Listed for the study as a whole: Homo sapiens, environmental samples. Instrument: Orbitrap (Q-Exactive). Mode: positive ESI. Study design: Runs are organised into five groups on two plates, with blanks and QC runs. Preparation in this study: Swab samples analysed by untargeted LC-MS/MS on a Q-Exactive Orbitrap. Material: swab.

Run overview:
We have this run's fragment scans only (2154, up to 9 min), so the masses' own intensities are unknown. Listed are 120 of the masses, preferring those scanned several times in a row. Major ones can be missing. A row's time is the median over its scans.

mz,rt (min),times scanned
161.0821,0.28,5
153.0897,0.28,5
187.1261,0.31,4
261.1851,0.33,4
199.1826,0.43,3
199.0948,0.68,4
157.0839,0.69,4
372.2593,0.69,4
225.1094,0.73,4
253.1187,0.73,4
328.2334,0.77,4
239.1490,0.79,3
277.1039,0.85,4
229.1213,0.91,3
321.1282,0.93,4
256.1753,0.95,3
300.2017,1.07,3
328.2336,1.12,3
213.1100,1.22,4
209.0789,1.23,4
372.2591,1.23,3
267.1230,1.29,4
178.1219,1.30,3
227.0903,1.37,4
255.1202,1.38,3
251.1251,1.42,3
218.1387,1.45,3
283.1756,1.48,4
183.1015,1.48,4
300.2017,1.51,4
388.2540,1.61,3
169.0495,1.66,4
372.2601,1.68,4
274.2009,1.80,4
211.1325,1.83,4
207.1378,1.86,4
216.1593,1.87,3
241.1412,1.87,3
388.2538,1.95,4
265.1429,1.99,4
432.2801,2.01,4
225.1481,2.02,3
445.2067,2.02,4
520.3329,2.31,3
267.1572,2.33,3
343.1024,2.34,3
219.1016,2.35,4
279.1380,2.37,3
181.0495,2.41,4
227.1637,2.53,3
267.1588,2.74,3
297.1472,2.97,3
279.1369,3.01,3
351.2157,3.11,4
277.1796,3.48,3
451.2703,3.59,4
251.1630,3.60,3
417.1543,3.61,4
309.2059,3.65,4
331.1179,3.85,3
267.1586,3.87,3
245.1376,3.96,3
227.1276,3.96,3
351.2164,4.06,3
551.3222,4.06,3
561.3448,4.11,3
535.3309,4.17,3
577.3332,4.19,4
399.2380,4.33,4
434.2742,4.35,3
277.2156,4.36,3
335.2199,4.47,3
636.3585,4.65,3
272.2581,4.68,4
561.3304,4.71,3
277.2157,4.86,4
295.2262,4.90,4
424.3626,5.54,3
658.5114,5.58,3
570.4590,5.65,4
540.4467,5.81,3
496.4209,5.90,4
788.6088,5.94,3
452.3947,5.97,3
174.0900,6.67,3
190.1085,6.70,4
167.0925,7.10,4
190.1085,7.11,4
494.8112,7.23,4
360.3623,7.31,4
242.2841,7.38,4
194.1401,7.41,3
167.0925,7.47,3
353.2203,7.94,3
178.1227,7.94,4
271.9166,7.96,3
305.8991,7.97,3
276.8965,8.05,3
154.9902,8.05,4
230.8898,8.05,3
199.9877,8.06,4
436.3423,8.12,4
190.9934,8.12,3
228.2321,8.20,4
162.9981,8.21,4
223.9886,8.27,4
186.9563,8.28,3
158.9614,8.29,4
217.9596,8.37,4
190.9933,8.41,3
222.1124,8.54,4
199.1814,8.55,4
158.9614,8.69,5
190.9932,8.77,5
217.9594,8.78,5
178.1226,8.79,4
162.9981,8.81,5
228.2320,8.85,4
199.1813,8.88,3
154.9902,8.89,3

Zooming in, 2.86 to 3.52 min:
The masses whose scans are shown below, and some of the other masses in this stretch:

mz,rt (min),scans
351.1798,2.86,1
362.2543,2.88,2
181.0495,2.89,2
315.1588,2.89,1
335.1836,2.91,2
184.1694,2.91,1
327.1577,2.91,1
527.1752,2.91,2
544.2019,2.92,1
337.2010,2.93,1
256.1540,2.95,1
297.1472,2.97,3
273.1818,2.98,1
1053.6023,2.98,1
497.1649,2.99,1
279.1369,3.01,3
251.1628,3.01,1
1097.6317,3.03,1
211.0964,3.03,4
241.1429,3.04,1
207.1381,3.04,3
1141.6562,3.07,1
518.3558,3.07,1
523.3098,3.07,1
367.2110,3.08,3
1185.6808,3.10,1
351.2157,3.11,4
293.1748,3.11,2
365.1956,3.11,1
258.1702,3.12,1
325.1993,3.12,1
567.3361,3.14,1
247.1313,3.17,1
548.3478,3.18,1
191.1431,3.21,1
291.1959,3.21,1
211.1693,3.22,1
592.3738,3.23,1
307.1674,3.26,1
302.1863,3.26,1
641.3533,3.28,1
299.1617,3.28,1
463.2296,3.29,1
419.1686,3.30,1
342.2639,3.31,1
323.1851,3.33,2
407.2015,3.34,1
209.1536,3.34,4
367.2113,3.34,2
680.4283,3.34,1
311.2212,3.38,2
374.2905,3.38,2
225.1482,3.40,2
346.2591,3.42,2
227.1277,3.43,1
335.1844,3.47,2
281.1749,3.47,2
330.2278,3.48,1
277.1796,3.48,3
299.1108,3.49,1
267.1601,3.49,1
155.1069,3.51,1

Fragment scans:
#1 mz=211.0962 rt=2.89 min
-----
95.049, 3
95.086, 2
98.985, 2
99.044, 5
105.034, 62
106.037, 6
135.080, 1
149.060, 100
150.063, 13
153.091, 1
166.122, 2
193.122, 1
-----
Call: [M+H]+ of C11H14O4, probably 2-(2-Hydroxyethoxy)ethyl benzoate, O=C(OCCOCCO)c1ccccc1. Estimated probability 0.76. Likely class: Benzene and substituted derivatives.
Fragment ions: m/z 99.044 C5H7O2+ loss of C6H8O2 | m/z 105.034 C7H5O+ benzoyl | m/z 149.060 C9H9O2+ (piece *CCOC(=O)c1ccccc1)
Structure candidates for C11H14O4 [M+H]+, most likely first: 2-(2-Hydroxyethoxy)ethyl benzoate, O=C(OCCOCCO)c1ccccc1: 0.76 | none of these: 0.24

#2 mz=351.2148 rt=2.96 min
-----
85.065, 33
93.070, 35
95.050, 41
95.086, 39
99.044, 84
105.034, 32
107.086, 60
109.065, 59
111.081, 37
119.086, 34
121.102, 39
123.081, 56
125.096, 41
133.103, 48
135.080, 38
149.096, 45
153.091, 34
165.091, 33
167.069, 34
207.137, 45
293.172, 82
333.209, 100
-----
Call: By mass alone: 119.086 C9H11+, 111.081 C7H11O+, 109.065 C7H9O+, 107.086 C8H11+, 99.044 C5H7O2+, 95.086 C7H11+, 95.050 C6H7O+, 93.070 C7H9+, 85.065 C5H9O+.

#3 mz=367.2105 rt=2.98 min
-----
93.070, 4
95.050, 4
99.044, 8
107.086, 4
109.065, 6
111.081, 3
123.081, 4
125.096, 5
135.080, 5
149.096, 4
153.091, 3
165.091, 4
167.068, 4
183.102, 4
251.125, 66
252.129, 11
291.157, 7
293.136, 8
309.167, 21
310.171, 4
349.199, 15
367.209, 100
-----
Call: Likely magnesium adduct ion: MgC16H36O5Cl+. Estimated probability 0.67.

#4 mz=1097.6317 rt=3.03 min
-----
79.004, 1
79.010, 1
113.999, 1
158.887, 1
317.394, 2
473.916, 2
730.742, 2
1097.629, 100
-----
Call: Ion formula probably C48H98NaO25+. This ion alone may not settle the call.

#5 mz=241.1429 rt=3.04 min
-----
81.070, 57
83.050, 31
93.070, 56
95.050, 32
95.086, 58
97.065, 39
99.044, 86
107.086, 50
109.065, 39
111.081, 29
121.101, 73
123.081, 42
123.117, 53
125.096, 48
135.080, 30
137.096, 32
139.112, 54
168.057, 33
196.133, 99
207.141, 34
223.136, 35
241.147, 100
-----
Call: Precursor loses C6H10O4 to 95.086. By mass alone: 137.096 C9H13O+, 123.117 C9H15+, 111.081 C7H11O+, 109.065 C7H9O+, 107.086 C8H11+, 99.044 C5H7O2+, 97.065 C6H9O+, 95.086 C7H11+, 95.050 C6H7O+, 93.070 C7H9+, 83.050 C5H7O+, 81.070 C6H9+.

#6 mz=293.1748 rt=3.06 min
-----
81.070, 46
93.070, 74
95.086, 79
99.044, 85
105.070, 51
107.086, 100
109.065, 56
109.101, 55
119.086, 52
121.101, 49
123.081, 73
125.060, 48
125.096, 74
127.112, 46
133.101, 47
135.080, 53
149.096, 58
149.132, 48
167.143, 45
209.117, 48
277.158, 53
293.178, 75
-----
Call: Candidate ion formulas, none certain: C17H25O4+ 0.82. If right, neutral C17H24O4, [M+H]+. Under C17H25O4+: peaks explained: 209.117 C12H17O3+, 167.143 C11H19O+, 149.132 C11H17+, 149.096 C10H13O+, 133.101 C10H13+, 127.112 C8H15O+, 125.060 C7H9O2+, 119.086 C9H11+, 109.101 C8H13+, 109.065 C7H9O+, 107.086 C8H11+, 105.070 C8H9+, 99.044 C5H7O2+, 95.086 C7H11+, 93.070 C7H9+, 81.070 C6H9+.

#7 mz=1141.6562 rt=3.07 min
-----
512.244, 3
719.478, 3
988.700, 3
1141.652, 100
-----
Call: [M+Na]+ of C50H102O26; best candidate, uncertain: OCCOCCOCCOCCOCCOCCOCCOCCOCCOCCOCCOCCOCCOCCOCCOCCOCCOCCOCCOCCOCCOCCOCCOCCOCCO. This ion alone may not settle the call. Estimated probability 0.61.
Fragment ions: m/z 719.478 C34H71O15+ | m/z 1141.652 C50H102NaO26+ (precursor)

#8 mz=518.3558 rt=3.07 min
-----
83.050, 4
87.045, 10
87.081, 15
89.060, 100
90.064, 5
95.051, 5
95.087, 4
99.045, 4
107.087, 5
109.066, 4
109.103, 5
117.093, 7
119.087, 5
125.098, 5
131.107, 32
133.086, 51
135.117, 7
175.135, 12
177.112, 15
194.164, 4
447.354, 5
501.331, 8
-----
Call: Likely formula C23H48O11 ([M+NH4]+, ion C23H52NO11+). Estimated probability 0.96. Likely class: Organooxygen compounds.
Fragment ions: m/z 87.045 C4H7O2+ | m/z 87.081 C5H11O+ | m/z 89.060 C4H9O2+ | m/z 131.107 C7H15O2+ | m/z 133.086 C6H13O3+ | m/z 135.117 C10H15+ | m/z 175.135 C12H17N+• | m/z 177.112 C8H17O4+
Structure candidates for C23H48O11 [M+NH4]+, most likely first: CCCOCCOCCOCCOCCOCCOCCOCCOCCOCCOCCO: 0.22 | CC(C)OCCOCCOCCOCCOCCOCCOCCOCCOCCOCCO: 0.18 | none of these: 0.60

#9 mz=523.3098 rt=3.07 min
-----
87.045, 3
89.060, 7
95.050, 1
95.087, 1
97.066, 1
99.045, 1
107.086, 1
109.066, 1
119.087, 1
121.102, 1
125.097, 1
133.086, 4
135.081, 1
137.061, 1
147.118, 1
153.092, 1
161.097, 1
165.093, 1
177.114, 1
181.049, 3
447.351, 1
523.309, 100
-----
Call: Elutes with scan 8, and the two masses fit one molecule, C23H48O11, as [M+NH4]+ there and [M+Na]+ here. The ion is then C23H48NaO11+.
Fragment ions: m/z 87.045 C4H7O2+ | m/z 89.060 C4H9O2+ | m/z 95.050 C6H7O+ | m/z 99.045 C5H7O2+ | m/z 107.086 C8H11+ | m/z 133.086 C6H13O3+ | m/z 137.061 C8H9O2+ | m/z 147.118 C11H15+ | m/z 161.097 C11H13O+ | m/z 181.049 C9H9O4+ | m/z 523.309 C23H48NaO11+ (precursor)

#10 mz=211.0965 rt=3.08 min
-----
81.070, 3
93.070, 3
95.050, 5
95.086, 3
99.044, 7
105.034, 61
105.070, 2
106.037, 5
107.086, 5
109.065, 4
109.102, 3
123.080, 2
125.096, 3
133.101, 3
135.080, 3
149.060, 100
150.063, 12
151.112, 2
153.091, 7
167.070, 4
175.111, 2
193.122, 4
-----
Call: [M+H]+ of C11H14O4, probably 2-(2-Hydroxyethoxy)ethyl benzoate, O=C(OCCOCCO)c1ccccc1. Estimated probability 0.73. Likely class: Benzene and substituted derivatives.
Fragment ions: m/z 95.050 C6H7O+ loss of C5H8O3 | m/z 99.044 C5H7O2+ loss of C6H8O2 | m/z 105.034 C7H5O+ benzoyl | m/z 107.086 C8H11+ loss of C3H4O4 | m/z 149.060 C9H9O2+ (piece *CCOC(=O)c1ccccc1) | m/z 153.091 C9H13O2+ loss of C2H2O2
Structure candidates for C11H14O4 [M+H]+, most likely first: 2-(2-Hydroxyethoxy)ethyl benzoate, O=C(OCCOCCO)c1ccccc1: 0.73 | none of these: 0.27

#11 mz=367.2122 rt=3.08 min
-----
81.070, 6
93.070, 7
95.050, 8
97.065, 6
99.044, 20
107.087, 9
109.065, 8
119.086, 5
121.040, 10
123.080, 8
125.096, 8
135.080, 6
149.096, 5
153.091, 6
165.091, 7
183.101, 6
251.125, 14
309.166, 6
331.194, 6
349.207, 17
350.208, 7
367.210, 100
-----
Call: Ion formula probably C20H31O6+. A better scan would help confirm this.

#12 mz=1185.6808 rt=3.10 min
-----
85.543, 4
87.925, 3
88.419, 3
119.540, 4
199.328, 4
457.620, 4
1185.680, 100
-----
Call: Ion formula probably C52H106NaO27+. This ion alone may not settle the call.

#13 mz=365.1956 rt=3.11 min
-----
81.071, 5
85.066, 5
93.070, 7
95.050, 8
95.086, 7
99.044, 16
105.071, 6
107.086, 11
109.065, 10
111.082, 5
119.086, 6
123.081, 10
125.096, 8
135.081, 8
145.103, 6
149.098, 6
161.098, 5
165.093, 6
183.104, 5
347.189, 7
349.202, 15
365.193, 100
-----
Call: By mass alone: 119.086 C9H11+, 109.065 C7H9O+, 107.086 C8H11+, 99.044 C5H7O2+, 95.086 C7H11+, 95.050 C6H7O+, 93.070 C7H9+.

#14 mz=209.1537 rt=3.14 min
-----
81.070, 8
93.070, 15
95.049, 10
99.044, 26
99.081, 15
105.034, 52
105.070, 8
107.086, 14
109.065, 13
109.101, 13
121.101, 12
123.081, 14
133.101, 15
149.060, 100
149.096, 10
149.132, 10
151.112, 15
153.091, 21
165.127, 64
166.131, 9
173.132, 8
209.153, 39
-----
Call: Likely formula C13H20O2 ([M+H]+, ion C13H21O2+). Estimated probability 0.88.
Fragment ions: m/z 81.070 C6H9+ loss of C7H12O2 | m/z 93.070 C7H9+ loss of C6H12O2 | m/z 95.049 C6H7O+ loss of C7H14O | m/z 99.044 C5H7O2+ loss of C8H14 | m/z 99.081 C6H11O+ loss of C7H10O | m/z 105.034 C7H5O+ | m/z 105.070 C8H9+ loss of C5H12O2 | m/z 107.086 C8H11+ loss of C5H10O2 | m/z 109.065 C7H9O+ loss of C6H12O | m/z 109.101 C8H13+ loss of C5H8O2 | m/z 133.101 C10H13+ loss of C3H8O2 | m/z 149.096 C10H13O+ loss of C3H8O | m/z 149.132 C11H17+ loss of C2H4O2 | m/z 151.112 C10H15O+ loss of C3H6O | m/z 153.091 C9H13O2+ loss of C4H8 | m/z 165.127 C11H17O+ loss of C2H4O | m/z 173.132 C13H17+ loss of 2 H2O | m/z 209.153 C13H21O2+ (precursor)

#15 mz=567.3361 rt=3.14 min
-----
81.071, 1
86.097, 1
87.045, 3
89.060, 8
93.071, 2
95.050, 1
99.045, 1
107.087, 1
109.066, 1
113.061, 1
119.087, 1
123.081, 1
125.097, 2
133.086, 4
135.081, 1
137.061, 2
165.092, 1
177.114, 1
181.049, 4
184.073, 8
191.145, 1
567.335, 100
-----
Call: By mass alone: 133.086 C6H13O3+, 89.060 C4H9O2+, 87.045 C4H7O2+, 86.097 C5H12N+. Possible markers: 133.086 (polyethylene glycol unit), 89.060 (polyethylene glycol unit).

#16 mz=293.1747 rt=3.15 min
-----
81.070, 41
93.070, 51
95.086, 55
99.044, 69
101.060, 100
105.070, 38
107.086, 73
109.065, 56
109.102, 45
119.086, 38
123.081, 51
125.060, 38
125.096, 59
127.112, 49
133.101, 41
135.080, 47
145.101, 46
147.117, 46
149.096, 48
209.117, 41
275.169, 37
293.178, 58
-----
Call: Precursor loses C6H10O4 to 147.117. Candidate ion formulas, none certain: C17H25O4+ 0.87. If right, neutral C17H24O4, [M+H]+. Under C17H25O4+: peaks explained: 209.117 C12H17O3+, 149.096 C10H13O+, 147.117 C11H15+, 145.101 C11H13+, 133.101 C10H13+, 127.112 C8H15O+, 125.060 C7H9O2+, 119.086 C9H11+, 109.102 C8H13+, 109.065 C7H9O+, 107.086 C8H11+, 105.070 C8H9+, 101.060 C5H9O2+, 99.044 C5H7O2+, 95.086 C7H11+, 93.070 C7H9+, 81.070 C6H9+. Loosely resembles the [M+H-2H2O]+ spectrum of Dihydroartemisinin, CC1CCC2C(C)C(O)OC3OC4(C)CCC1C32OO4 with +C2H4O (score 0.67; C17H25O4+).

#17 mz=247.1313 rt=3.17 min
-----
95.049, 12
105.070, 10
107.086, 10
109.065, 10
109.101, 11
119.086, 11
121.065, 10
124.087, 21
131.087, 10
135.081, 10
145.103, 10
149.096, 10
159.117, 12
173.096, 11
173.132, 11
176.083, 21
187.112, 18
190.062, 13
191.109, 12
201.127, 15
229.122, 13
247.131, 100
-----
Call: Ion formula probably C13H20NaO3+. This ion alone may not settle the call.

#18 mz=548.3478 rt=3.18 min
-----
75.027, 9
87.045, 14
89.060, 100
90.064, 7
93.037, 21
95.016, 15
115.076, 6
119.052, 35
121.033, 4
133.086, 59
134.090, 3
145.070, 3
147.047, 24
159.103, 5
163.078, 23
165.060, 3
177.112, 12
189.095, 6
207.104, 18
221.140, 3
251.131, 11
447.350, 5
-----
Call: By mass alone: 115.076 C6H11O2+, 89.060 C4H9O2+, 87.045 C4H7O2+. Possible markers: 89.060 (polyethylene glycol unit).

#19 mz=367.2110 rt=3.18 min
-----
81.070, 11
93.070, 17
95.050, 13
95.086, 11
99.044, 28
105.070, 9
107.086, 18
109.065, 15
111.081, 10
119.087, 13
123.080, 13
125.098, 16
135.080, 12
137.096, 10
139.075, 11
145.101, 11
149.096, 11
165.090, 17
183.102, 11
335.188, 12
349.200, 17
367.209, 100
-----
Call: Precursor loses H2O to 349.200. Candidate ion formulas, none certain: C20H31O6+ 0.86. Under C20H31O6+: assigned product ions: 349.200 C20H29O5+, 183.102 C10H15O3+, 149.096 C10H13O+, 145.101 C11H13+, 139.075 C8H11O2+, 137.096 C9H13O+, 111.081 C7H11O+, 109.065 C7H9O+, 107.086 C8H11+, 105.070 C8H9+, 99.044 C5H7O2+, 95.086 C7H11+, 95.050 C6H7O+, 93.070 C7H9+, 81.070 C6H9+. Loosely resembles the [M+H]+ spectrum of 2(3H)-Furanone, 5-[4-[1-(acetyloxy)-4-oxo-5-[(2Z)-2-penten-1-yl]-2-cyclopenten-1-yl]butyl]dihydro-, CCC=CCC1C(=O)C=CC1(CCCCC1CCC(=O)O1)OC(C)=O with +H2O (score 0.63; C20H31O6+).

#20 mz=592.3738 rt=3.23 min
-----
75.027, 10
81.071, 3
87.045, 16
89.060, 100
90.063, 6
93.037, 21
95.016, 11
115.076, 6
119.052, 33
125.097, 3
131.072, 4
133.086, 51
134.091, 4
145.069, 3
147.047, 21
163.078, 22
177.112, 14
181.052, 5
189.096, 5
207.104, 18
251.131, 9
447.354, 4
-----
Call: By mass alone: 133.086 C6H13O3+, 115.076 C6H11O2+, 89.060 C4H9O2+, 87.045 C4H7O2+. Possible markers: 133.086 (polyethylene glycol unit), 89.060 (polyethylene glycol unit).

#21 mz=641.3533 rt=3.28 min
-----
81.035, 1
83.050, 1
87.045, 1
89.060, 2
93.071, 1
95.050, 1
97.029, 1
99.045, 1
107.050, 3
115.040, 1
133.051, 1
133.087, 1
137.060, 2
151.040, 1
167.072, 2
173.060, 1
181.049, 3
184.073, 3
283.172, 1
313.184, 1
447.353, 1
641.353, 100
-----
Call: By mass alone: 107.050 C7H7O+, 89.060 C4H9O2+. Possible markers: 89.060 (polyethylene glycol unit).

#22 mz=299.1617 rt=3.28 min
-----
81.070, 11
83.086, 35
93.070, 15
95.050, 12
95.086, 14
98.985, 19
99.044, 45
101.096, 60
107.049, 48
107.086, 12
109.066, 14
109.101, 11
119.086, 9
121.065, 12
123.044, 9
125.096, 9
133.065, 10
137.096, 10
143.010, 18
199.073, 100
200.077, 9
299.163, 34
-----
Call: [M+H]+ of C12H27O6P; best candidate, uncertain: Bis(2-butoxyethyl) hydrogen phosphate, CCCCOCCOP(=O)(O)OCCOCCCC. Estimated probability 0.59.
Fragment ions: m/z 81.070 C6H9+ | m/z 83.086 C6H11+ | m/z 93.070 C7H9+ | m/z 95.050 C6H7O+ | m/z 95.086 C7H11+ | m/z 98.985 H4O4P+ | m/z 99.044 C5H7O2+ | m/z 101.096 C6H13O+ loss of C6H15O5P | m/z 107.049 C7H7O+ | m/z 107.086 C8H11+ | m/z 109.101 C8H13+ | m/z 119.086 C9H11+ | m/z 121.065 C8H9O+ | m/z 123.044 C7H7O2+ | m/z 133.065 C9H9O+ | m/z 137.096 C9H13O+ | m/z 143.010 C2H8O5P+ loss of C10H20O | m/z 199.073 C6H16O5P+ loss of C6H12O | m/z 299.163 C12H28O6P+ (precursor)
Structure candidates for C12H27O6P [M+H]+, most likely first: Bis(2-butoxyethyl) hydrogen phosphate, CCCCOCCOP(=O)(O)OCCOCCCC: 0.59 | none of these: 0.41

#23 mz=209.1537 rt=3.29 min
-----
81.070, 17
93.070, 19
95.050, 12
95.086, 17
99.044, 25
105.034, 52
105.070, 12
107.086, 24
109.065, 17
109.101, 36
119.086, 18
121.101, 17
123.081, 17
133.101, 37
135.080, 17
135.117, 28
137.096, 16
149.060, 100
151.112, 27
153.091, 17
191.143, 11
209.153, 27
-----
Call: Likely formula C13H20O2 ([M+H]+, ion C13H21O2+). Estimated probability 0.84.
Fragment ions: m/z 81.070 C6H9+ loss of C7H12O2 | m/z 93.070 C7H9+ loss of C6H12O2 | m/z 95.050 C6H7O+ loss of C7H14O | m/z 95.086 C7H11+ loss of C6H10O2 | m/z 99.044 C5H7O2+ loss of C8H14 | m/z 105.034 C7H5O+ | m/z 105.070 C8H9+ loss of C5H12O2 | m/z 107.086 C8H11+ loss of C5H10O2 | m/z 109.065 C7H9O+ loss of C6H12O | m/z 109.101 C8H13+ loss of C5H8O2 | m/z 119.086 C9H11+ loss of C4H10O2 | m/z 133.101 C10H13+ loss of C3H8O2 | m/z 135.117 C10H15+ loss of C3H6O2 | m/z 137.096 C9H13O+ loss of C4H8O | m/z 151.112 C10H15O+ loss of C3H6O | m/z 153.091 C9H13O2+ loss of C4H8 | m/z 191.143 C13H19O+ loss of H2O | m/z 209.153 C13H21O2+ (precursor)
Structure candidates for C13H20O2 [M+H]+, most likely first: CC(=O)C=CC12OC1(C)CCCC2(C)C: 0.10 | CC1=CC(=O)CC(C)(C)C1C=CC(C)O: 0.06 | none of these: 0.84

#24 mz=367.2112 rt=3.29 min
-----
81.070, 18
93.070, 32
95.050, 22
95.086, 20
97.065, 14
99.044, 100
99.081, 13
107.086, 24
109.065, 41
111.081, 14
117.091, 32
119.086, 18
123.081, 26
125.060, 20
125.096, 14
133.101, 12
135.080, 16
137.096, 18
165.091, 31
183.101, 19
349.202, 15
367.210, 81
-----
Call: Composition C20H31O6+; not identified further. A better scan would help confirm this. Estimated probability 0.90.
Fragment ions: m/z 81.070 C6H9+ | m/z 93.070 C7H9+ | m/z 95.050 C6H7O+ | m/z 95.086 C7H11+ | m/z 97.065 C6H9O+ | m/z 99.044 C5H7O2+ | m/z 99.081 C6H11O+ | m/z 107.086 C8H11+ | m/z 109.065 C7H9O+ | m/z 111.081 C7H11O+ | m/z 117.091 C6H13O2+ | m/z 119.086 C9H11+ | m/z 125.060 C7H9O2+ | m/z 133.101 C10H13+ | m/z 137.096 C9H13O+ | m/z 165.091 C10H13O2+ | m/z 183.101 C10H15O3+ loss of C10H16O3 | m/z 349.202 C20H29O5+ loss of H2O | m/z 367.210 C20H31O6+ (precursor)

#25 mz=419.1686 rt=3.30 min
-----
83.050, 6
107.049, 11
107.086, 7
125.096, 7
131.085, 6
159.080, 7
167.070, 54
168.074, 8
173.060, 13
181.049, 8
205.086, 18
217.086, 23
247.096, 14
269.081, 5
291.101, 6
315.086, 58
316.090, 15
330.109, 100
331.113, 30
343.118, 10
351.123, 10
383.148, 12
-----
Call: [M+H]+ of C22H26O8; best candidate, uncertain: syringaresinol, COc1cc(C2OCC3C(c4cc(OC)c(O)c(OC)c4)OCC23)cc(OC)c1O. Estimated probability 0.57.
Fragment ions: m/z 83.050 C5H7O+ | m/z 107.049 C7H7O+ | m/z 107.086 C8H11+ | m/z 131.085 C10H11+ | m/z 159.080 C11H11O+ | m/z 167.070 C9H11O3+ | m/z 173.060 C11H9O2+ | m/z 181.049 C9H9O4+ | m/z 205.086 C12H13O3+ | m/z 217.086 C13H13O3+ | m/z 247.096 C14H15O4+ loss of C8H12O4 | m/z 269.081 C16H13O4+ loss of C6H14O4 | m/z 291.101 C19H15O3+ | m/z 315.086 C17H15O6+ loss of C5H12O2 | m/z 330.109 C18H18O6+• | m/z 343.118 C19H19O6+ loss of C3H8O2 | m/z 351.123 C21H19O5+ | m/z 383.148 C22H23O6+ loss of 2 H2O
Structure candidates for C22H26O8 [M+H]+, most likely first: syringaresinol, COc1cc(C2OCC3C(c4cc(OC)c(O)c(OC)c4)OCC23)cc(OC)c1O: 0.57 | COc1cc(O)cc(OC)c1C1OCC2C(c3c(OC)cc(O)cc3OC)OCC12: 0.03 | none of these: 0.40

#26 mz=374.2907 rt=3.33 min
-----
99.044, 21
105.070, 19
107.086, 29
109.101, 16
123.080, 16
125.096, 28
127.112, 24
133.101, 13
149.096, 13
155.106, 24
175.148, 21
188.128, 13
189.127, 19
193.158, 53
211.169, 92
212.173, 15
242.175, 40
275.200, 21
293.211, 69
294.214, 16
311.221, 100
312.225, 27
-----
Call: Ion formula probably C20H40NO5+. A better scan would help confirm this. Estimated probability 0.85.
Fragment ions: m/z 99.044 C5H7O2+ | m/z 105.070 C8H9+ | m/z 107.086 C8H11+ | m/z 109.101 C8H13+ | m/z 127.112 C8H15O+ | m/z 133.101 C10H13+ | m/z 149.096 C10H13O+ | m/z 155.106 C9H15O2+ | m/z 175.148 C13H19+ | m/z 188.128 C9H18NO3+ loss of C11H22O2 | m/z 189.127 C13H17O+ | m/z 193.158 C13H21O+ | m/z 211.169 C13H23O2+ loss of C7H17NO3 | m/z 242.175 C13H24NO3+ loss of C7H16O2 | m/z 275.200 C18H27O2+ | m/z 293.211 C18H29O3+ | m/z 311.221 C18H31O4+

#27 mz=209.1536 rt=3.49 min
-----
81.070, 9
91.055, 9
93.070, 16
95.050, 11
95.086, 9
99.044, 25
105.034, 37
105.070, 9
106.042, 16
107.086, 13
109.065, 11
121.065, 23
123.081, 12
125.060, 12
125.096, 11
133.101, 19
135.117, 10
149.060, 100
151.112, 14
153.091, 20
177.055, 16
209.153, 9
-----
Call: Likely formula C13H20O2 ([M+H]+, ion C13H21O2+). Estimated probability 0.92.
Fragment ions: m/z 81.070 C6H9+ loss of C7H12O2 | m/z 91.055 C7H7+ loss of C6H14O2 | m/z 93.070 C7H9+ loss of C6H12O2 | m/z 95.050 C6H7O+ loss of C7H14O | m/z 95.086 C7H11+ loss of C6H10O2 | m/z 99.044 C5H7O2+ loss of C8H14 | m/z 105.034 C7H5O+ | m/z 105.070 C8H9+ loss of C5H12O2 | m/z 106.042 C7H6O+• | m/z 107.086 C8H11+ loss of C5H10O2 | m/z 109.065 C7H9O+ loss of C6H12O | m/z 121.065 C8H9O+ loss of C5H12O | m/z 125.060 C7H9O2+ loss of C6H12 | m/z 133.101 C10H13+ loss of C3H8O2 | m/z 135.117 C10H15+ loss of C3H6O2 | m/z 151.112 C10H15O+ loss of C3H6O | m/z 153.091 C9H13O2+ loss of C4H8 | m/z 209.153 C13H21O2+ (precursor)

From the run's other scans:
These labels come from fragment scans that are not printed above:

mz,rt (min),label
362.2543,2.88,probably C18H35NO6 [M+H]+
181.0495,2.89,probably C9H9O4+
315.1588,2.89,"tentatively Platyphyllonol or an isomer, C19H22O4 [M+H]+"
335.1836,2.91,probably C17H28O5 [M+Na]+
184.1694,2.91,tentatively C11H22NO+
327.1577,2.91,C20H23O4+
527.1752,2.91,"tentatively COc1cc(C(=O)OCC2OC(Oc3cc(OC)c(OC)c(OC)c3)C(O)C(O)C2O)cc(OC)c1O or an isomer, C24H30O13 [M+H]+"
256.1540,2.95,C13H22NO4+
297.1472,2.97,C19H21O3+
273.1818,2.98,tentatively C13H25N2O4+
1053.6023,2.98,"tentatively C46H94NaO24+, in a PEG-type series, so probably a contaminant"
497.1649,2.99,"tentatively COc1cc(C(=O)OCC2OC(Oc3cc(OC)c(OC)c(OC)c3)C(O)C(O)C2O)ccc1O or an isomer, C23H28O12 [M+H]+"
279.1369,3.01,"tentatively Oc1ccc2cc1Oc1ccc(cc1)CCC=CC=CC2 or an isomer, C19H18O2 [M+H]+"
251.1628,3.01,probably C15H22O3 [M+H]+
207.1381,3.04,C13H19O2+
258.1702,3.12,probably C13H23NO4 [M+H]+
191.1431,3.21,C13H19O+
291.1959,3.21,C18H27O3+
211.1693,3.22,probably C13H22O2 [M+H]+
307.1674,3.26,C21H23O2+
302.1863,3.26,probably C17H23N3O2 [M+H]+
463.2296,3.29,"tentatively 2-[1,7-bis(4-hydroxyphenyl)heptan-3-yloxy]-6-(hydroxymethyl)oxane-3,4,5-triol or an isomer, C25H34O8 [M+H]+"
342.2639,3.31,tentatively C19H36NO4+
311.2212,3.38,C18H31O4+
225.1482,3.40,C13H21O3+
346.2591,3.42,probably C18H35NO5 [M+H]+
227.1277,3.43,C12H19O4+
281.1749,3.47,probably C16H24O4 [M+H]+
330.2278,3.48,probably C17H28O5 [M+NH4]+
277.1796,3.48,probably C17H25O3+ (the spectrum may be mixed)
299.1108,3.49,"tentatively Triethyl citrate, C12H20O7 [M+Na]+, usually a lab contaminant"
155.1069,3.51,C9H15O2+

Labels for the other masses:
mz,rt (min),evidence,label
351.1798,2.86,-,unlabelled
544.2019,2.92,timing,probably [M+NH4]+ of the molecule that gives 527.1752 (C24H30O13)
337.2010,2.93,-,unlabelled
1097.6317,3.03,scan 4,"tentatively C48H98NaO25+, in a PEG-type series, so probably a contaminant"
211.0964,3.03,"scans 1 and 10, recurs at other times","likely 2-(2-Hydroxyethoxy)ethyl benzoate, C11H14O4 [M+H]+, usually a lab contaminant (perhaps background, or a peak's tail)"
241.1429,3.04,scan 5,unlabelled
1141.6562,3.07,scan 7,"tentatively OCCOCCOCCOCCOCCOCCOCCOCCOCCOCCOCCOCCOCCOCCOCCOCCOCCOCCOCCOCCOCCOCCOCCOCCOCCO, C50H102O26 [M+Na]+, usually a lab contaminant"
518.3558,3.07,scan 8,probably C23H48O11 [M+NH4]+
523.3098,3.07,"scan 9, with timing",probably [M+Na]+ of the molecule that gives 518.3558 (C23H48O11)
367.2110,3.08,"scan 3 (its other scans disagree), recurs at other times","probably a magnesium adduct ion (perhaps background, or a peak's tail)"
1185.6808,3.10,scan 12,"tentatively C52H106NaO27+, in a PEG-type series, so probably a contaminant"
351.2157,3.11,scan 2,unlabelled
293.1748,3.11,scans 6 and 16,unlabelled
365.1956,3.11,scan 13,unlabelled
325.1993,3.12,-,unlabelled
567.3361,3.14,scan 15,unlabelled
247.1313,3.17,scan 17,tentatively C13H20NaO3+
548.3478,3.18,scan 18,unlabelled
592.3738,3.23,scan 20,unlabelled
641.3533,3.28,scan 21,unlabelled
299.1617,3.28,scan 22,"tentatively Bis(2-butoxyethyl) hydrogen phosphate, C12H27O6P [M+H]+, usually a lab contaminant"
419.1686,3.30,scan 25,"tentatively syringaresinol, C22H26O8 [M+H]+"
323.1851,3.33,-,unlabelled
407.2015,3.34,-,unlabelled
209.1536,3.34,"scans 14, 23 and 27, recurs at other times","probably C13H20O2 [M+H]+ (perhaps background, or a peak's tail)"
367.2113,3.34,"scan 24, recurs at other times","probably C20H31O6+ (perhaps background, or a peak's tail)"
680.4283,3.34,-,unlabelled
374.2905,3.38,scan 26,tentatively C20H40NO5+
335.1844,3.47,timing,probably [M+Na]+ of the molecule that gives 330.2278 (C17H28O5)
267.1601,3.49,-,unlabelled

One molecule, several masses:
- At 2.91 min, 2 masses probably come from one molecule, tentatively COc1cc(C(=O)OCC2OC(Oc3cc(OC)c(OC)c(OC)c3)C(O)C(O)C2O)cc(OC)c1O or an isomer (C24H30O13): 527.1752 [M+H]+ and 544.2019 [M+NH4]+.
- At 3.07 min, 2 masses probably come from one molecule, C23H48O11: 518.3558 [M+NH4]+ and 523.3098 [M+Na]+.
- At 3.48 min, 2 masses probably come from one molecule, C17H28O5: 330.2278 [M+NH4]+ and 335.1844 [M+Na]+.